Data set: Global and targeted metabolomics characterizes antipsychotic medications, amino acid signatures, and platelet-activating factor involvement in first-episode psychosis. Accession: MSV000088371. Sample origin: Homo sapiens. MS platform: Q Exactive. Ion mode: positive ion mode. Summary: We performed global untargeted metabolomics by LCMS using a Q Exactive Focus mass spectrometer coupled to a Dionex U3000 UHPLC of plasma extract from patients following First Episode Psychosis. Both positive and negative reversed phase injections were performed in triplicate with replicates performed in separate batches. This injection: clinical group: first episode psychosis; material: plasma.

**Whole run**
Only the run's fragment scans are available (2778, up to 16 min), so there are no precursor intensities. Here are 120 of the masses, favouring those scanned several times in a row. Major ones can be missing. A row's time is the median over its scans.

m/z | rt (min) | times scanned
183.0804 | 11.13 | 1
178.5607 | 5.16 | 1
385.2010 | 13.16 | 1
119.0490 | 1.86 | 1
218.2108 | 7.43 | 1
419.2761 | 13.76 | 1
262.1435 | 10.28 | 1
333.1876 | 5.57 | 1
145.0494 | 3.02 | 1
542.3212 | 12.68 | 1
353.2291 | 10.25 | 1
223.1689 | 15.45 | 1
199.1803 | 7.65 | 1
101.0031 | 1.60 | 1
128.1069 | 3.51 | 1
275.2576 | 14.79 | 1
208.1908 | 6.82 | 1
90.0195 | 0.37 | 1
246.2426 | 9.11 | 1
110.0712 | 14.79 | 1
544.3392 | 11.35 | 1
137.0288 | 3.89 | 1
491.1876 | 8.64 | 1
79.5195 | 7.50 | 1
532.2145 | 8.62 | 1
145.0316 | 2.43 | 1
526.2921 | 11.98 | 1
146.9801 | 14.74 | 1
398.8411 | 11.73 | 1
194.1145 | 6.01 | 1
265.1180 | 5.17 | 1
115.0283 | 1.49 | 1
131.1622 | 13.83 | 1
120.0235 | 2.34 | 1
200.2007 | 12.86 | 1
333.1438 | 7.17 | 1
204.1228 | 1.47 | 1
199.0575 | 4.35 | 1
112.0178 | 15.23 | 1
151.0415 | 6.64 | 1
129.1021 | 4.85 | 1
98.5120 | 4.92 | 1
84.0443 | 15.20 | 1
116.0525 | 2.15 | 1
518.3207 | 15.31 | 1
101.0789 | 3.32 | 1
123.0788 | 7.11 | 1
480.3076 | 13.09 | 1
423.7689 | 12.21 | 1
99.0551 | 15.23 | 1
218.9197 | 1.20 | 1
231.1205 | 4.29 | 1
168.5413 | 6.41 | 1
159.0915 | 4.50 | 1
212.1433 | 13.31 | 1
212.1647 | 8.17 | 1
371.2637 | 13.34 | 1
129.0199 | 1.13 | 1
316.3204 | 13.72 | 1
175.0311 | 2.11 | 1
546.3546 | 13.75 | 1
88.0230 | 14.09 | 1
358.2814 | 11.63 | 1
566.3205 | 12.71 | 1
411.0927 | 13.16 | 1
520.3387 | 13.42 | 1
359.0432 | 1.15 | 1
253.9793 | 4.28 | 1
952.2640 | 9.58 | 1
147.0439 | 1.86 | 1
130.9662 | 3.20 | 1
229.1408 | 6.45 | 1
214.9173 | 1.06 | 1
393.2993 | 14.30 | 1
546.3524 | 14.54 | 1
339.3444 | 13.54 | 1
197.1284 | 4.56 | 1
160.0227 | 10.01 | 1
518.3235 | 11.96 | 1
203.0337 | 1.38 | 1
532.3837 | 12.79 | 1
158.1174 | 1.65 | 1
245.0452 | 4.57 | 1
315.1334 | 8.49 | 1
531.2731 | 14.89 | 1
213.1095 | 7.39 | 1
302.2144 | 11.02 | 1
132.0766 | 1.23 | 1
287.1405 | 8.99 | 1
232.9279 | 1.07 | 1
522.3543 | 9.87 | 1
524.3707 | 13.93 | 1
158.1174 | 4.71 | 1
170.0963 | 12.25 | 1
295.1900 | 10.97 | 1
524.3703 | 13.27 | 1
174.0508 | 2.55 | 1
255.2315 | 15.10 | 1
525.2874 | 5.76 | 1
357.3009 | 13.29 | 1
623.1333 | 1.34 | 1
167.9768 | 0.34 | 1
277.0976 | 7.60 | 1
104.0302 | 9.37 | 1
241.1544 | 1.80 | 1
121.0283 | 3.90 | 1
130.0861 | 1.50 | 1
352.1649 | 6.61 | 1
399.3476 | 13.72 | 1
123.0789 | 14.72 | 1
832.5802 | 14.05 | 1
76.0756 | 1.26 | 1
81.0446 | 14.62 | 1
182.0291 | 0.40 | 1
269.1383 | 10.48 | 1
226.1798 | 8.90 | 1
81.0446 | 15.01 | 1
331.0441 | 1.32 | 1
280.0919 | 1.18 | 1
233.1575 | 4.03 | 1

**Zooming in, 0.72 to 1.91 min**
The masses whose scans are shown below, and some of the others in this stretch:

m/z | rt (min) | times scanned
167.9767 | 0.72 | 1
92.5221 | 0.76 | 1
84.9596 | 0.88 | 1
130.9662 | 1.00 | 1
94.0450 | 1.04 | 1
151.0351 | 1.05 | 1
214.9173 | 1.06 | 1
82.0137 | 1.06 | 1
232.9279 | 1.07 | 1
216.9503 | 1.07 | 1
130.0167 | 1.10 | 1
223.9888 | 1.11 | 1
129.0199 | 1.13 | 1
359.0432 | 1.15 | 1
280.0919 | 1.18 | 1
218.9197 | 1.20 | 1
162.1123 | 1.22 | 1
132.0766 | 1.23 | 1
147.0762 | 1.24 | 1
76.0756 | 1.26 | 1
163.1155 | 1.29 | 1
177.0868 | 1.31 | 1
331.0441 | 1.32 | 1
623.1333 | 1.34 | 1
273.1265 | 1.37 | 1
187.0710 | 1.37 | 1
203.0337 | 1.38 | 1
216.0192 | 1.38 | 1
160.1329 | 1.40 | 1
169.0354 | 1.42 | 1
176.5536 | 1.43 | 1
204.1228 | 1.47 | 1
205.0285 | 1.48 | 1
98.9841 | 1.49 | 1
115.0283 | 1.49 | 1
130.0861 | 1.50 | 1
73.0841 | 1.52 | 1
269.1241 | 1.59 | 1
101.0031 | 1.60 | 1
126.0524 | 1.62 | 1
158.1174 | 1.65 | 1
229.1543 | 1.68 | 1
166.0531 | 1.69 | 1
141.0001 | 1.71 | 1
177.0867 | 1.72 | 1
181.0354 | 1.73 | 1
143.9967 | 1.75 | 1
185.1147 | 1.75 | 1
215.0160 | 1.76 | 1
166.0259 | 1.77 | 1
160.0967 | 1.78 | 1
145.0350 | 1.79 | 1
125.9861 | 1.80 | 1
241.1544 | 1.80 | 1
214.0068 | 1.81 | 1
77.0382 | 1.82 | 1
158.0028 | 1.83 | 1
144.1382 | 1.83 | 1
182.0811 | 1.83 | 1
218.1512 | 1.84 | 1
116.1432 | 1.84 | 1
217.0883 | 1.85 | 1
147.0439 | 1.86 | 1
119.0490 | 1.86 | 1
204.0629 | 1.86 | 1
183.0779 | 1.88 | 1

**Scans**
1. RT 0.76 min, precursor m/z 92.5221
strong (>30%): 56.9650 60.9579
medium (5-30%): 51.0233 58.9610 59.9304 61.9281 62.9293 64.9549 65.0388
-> Formula: undetermined. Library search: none.

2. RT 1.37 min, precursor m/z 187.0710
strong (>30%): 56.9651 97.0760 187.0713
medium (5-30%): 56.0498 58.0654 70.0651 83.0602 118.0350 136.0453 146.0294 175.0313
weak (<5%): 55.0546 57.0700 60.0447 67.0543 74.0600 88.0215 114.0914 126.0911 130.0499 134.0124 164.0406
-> The ion is C7H11N2O4+. This scan alone may not settle the call.

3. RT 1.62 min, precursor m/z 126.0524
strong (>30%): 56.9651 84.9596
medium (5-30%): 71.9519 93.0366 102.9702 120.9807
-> Likely inorganic or metal-containing ion.

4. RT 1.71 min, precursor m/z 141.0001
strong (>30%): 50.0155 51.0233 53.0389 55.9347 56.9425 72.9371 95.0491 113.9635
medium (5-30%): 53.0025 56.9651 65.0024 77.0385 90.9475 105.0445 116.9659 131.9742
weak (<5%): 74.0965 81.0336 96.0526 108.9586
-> The ion is C6H5O2S+. Some main peaks are unassigned, so the spectrum may be mixed.

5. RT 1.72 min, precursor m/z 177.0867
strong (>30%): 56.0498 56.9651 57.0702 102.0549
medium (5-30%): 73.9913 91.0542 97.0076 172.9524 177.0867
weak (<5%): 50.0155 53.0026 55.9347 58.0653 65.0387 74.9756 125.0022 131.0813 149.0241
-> Tentative composition C6H13N2O4+. Likely class: Carboxylic acids and derivatives.
Peak formulas, by exact mass:
177.0867 precursor
102.0549 C4H8NO2+
57.0702 C4H9+
56.0498 C3H6N+

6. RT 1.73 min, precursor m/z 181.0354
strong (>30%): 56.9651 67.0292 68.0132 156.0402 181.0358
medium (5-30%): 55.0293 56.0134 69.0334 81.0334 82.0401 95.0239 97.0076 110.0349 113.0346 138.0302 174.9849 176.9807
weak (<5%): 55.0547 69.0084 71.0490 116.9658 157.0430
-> Likely formula C6H4N4O3 ([M+H]+, ion C6H5N4O3+).
Ranked candidates for C6H4N4O3 [M+H]+:
Violapterin, Oc1cnc2c(O)nc(O)nc2n1 (0.24)
O=c1cnc2[nH]c(=O)[nH]c(=O)c2[nH]1 (0.06)
3-methylpurine-2,6,8-trione, Cn1c(=O)[nH]c(=O)c2c1=NC(=O)N=2 (0.03)
other (0.67)
Peak formulas, by exact mass:
181.0358 precursor
138.0302 C5H4N3O2+
113.0346 C4H5N2O2+
110.0349 C4H4N3O+
95.0239 C4H3N2O+
82.0401 C3H4N3+
69.0084 C2HN2O+
68.0132 C3H2NO+
67.0292 C3H3N2+
56.0134 C2H2NO+
55.0293 C2H3N2+

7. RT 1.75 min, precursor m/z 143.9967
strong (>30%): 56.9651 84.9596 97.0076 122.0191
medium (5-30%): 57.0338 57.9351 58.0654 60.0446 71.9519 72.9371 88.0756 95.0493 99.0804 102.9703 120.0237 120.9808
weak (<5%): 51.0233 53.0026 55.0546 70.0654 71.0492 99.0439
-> Formula: undetermined. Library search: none.

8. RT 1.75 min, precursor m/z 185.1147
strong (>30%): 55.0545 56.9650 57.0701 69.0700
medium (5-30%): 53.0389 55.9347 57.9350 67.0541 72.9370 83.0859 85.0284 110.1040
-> Tentative composition C8H18NaO3+. This scan alone may not settle the call.
Peak formulas, by exact mass:
83.0859 C6H11+
69.0700 C5H9+
67.0541 C5H7+
57.0701 C4H9+
55.0545 C4H7+
53.0389 C4H5+

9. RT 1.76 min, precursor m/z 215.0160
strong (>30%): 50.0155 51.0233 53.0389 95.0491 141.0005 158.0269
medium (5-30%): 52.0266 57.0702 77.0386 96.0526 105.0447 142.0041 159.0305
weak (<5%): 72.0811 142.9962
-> Tentative composition C6H8NaO7+. This ion alone may not settle the call.
Peak formulas, by exact mass:
53.0389 C4H5+
51.0233 C4H3+
50.0155 C4H2+•

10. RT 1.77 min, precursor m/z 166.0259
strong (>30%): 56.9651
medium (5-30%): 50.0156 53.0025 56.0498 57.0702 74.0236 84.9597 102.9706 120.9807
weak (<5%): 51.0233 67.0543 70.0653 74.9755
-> Tentative composition C6H9KNO2+. This ion alone may not settle the call. Some main peaks are unassigned, so the spectrum may be mixed.

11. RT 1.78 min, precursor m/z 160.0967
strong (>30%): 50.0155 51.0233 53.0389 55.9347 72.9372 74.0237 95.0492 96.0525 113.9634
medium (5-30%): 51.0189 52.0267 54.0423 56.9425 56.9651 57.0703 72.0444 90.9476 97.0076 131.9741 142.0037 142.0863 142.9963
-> Likely formula C7H13NO3 ([M+H]+, ion C7H14NO3+). Some main peaks are unassigned, so the spectrum may be mixed.

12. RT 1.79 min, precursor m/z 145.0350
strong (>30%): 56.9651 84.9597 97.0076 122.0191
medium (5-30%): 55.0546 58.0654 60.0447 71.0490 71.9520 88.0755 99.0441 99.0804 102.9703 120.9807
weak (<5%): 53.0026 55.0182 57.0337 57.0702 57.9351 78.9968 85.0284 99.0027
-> Small ions: 99.0441 C5H7O2+, 71.0490 C4H7O+. Formula: undetermined. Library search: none.

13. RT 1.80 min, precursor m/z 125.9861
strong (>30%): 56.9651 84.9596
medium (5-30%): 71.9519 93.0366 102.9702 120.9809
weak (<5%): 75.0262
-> Likely inorganic or metal-containing ion.

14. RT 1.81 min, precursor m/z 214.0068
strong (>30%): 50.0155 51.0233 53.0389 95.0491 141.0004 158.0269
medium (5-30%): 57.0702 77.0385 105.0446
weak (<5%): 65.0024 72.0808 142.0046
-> Formula: undetermined. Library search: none.

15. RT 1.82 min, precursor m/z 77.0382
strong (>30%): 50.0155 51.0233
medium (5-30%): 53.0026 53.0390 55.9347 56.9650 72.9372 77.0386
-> Tentatively Phenol, Oc1ccccc1 (C6H6O, [M+H-H2O]+).
Ranked candidates for C6H6O [M+H-H2O]+:
Phenol, Oc1ccccc1 (0.68)
other (0.32)
Peak formulas, by exact mass:
77.0386 precursor
51.0233 C4H3+
50.0155 C4H2+•

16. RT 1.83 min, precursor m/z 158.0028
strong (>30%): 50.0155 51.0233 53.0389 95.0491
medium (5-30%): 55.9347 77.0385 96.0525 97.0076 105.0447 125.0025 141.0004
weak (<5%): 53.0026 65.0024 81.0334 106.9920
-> Formula: undetermined. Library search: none.

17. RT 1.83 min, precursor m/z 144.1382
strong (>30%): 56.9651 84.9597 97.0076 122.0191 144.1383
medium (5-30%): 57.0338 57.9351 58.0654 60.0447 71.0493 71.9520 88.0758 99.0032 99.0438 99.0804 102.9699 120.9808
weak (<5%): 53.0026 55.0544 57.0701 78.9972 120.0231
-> Tentative composition C8H18NO+. The call may need more than this one scan. Some main peaks are unassigned, so the spectrum may be mixed.

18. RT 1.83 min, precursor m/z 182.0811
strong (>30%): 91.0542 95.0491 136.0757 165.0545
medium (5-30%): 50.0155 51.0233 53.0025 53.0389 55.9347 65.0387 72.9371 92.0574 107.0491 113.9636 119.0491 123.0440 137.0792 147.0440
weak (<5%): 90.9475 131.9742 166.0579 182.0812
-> C9H11NO3, [M+H]+: Tyrosine or an isomer (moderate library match). NC(Cc1ccc(O)cc1)C(=O)O. Class: Organic acids and derivatives / Carboxylic acids and derivatives.
Peak formulas, by exact mass:
182.0812 precursor
165.0545 C9H9O3+
147.0440 C9H7O2+
136.0757 C8H10NO+
123.0440 C7H7O2+
119.0491 C8H7O+
107.0491 C7H7O+
95.0491 C6H7O+
91.0542 C7H7+
65.0387 C5H5+

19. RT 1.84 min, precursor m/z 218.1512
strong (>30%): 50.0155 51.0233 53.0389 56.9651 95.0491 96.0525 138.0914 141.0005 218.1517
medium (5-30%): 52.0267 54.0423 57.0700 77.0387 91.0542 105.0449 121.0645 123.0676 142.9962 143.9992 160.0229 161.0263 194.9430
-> Tentative composition C12H21NNaO+. This ion alone may not settle the call.
Peak formulas, by exact mass:
218.1517 precursor
138.0914 C8H12NO+
121.0645 C8H9O+
95.0491 C6H7O+
91.0542 C7H7+
77.0387 C6H5+
57.0700 C4H9+
53.0389 C4H5+
51.0233 C4H3+
50.0155 C4H2+•

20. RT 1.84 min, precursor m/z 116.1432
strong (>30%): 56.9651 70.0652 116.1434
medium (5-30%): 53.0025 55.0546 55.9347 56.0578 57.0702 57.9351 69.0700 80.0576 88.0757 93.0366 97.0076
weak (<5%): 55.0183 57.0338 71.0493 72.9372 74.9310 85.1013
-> Tentative composition C7H18N+. This scan alone may not settle the call.

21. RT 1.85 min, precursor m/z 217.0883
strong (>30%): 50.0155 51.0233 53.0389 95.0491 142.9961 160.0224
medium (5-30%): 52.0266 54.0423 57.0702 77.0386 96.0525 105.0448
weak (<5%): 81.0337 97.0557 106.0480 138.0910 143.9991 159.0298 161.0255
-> Small ions: 95.0491 C6H7O+, 57.0702 C4H9+, 53.0389 C4H5+, 51.0233 C4H3+. Formula: undetermined. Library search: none.

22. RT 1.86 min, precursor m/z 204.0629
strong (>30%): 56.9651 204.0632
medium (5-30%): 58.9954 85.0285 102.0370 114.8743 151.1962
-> Elutes with scan 18, and together they fit one molecule, C9H11NO3, as [M+H]+ there and [M+Na]+ here. The ion is then C9H11NNaO3+.

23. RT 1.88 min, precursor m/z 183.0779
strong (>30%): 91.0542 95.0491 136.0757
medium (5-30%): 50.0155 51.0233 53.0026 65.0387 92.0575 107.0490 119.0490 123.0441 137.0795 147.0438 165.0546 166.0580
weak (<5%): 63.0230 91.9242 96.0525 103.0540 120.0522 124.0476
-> Small ions: 136.0757 C8H10NO+, 123.0441 C7H7O2+, 107.0490 C7H7O+, 95.0491 C6H7O+, 91.0542 C7H7+, 65.0387 C5H5+, 51.0233 C4H3+. Often a marker: 136.0757 (tyrosine immonium), 91.0542 (benzyl or tropylium); isomers are possible. Formula: undetermined. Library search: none.

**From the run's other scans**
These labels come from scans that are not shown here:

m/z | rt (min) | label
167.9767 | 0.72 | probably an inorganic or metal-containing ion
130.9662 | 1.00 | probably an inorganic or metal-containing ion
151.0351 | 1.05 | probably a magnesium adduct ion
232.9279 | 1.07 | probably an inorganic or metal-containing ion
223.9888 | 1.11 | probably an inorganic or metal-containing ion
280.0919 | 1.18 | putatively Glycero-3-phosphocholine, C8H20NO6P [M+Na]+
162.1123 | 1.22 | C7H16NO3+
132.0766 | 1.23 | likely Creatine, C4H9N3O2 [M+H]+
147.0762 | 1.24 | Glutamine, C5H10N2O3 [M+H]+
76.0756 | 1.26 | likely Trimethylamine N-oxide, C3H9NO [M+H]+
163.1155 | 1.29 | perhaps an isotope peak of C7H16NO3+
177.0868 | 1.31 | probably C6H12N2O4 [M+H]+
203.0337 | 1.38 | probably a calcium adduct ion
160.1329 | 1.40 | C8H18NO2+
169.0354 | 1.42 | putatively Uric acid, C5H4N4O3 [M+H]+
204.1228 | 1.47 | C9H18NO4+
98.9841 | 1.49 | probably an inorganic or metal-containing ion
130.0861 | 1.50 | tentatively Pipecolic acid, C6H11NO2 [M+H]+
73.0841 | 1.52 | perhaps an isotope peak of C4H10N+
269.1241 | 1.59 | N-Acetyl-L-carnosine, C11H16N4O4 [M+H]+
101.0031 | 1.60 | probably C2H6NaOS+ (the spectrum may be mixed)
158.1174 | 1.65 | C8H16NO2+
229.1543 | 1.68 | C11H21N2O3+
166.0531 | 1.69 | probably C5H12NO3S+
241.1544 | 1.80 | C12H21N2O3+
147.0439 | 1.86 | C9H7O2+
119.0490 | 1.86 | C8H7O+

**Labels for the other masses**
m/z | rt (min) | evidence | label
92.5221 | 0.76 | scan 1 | unlabelled
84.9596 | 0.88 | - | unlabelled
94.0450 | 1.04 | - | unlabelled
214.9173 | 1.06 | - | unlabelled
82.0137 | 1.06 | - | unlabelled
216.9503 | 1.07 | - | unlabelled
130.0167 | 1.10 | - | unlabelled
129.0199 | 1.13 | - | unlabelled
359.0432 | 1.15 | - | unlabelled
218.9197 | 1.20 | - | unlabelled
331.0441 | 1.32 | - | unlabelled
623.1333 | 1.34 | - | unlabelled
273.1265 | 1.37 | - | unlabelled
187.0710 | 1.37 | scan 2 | probably C7H11N2O4+
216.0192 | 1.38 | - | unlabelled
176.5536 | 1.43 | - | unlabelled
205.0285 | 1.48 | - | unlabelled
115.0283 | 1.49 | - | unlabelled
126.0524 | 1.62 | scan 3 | probably an inorganic or metal-containing ion
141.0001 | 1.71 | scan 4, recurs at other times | probably C6H5O2S+ (the spectrum may be mixed) (perhaps background, or a peak's tail)
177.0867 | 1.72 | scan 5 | tentatively C6H13N2O4+
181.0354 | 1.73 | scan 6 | probably C6H4N4O3 [M+H]+
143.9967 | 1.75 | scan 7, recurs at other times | unlabelled (perhaps background, or a peak's tail)
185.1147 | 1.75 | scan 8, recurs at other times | tentatively C8H18NaO3+ (perhaps background, or a peak's tail)
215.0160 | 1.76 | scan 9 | tentatively C6H8NaO7+
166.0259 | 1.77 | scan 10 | tentatively C6H9KNO2+ (the spectrum may be mixed)
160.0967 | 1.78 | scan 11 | probably C7H13NO3 [M+H]+ (the spectrum may be mixed)
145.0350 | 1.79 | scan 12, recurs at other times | unlabelled (perhaps background, or a peak's tail)
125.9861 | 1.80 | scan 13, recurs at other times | probably an inorganic or metal-containing ion (perhaps background, or a peak's tail)
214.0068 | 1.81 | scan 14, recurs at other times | unlabelled (perhaps background, or a peak's tail)
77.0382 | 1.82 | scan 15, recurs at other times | tentatively Phenol, C6H6O [M+H-H2O]+ (perhaps background, or a peak's tail)
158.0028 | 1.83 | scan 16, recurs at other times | unlabelled (perhaps background, or a peak's tail)
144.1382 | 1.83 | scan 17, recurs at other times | tentatively C8H18NO+ (the spectrum may be mixed) (perhaps background, or a peak's tail)
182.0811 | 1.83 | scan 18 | tentatively Tyrosine or an isomer, C9H11NO3 [M+H]+
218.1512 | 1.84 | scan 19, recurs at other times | tentatively C12H21NNaO+ (perhaps background, or a peak's tail)
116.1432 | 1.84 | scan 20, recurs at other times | tentatively C7H18N+ (perhaps background, or a peak's tail)
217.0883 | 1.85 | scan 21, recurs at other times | unlabelled (perhaps background, or a peak's tail)
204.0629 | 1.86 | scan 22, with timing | probably [M+Na]+ of the molecule that gives 182.0811 (tentatively Tyrosine or an isomer)
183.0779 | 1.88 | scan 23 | unlabelled

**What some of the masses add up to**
- At 1.83 min, 2 masses probably come from one molecule, tentatively Tyrosine or an isomer (C9H11NO3): 182.0811 [M+H]+ and 204.0629 [M+Na]+.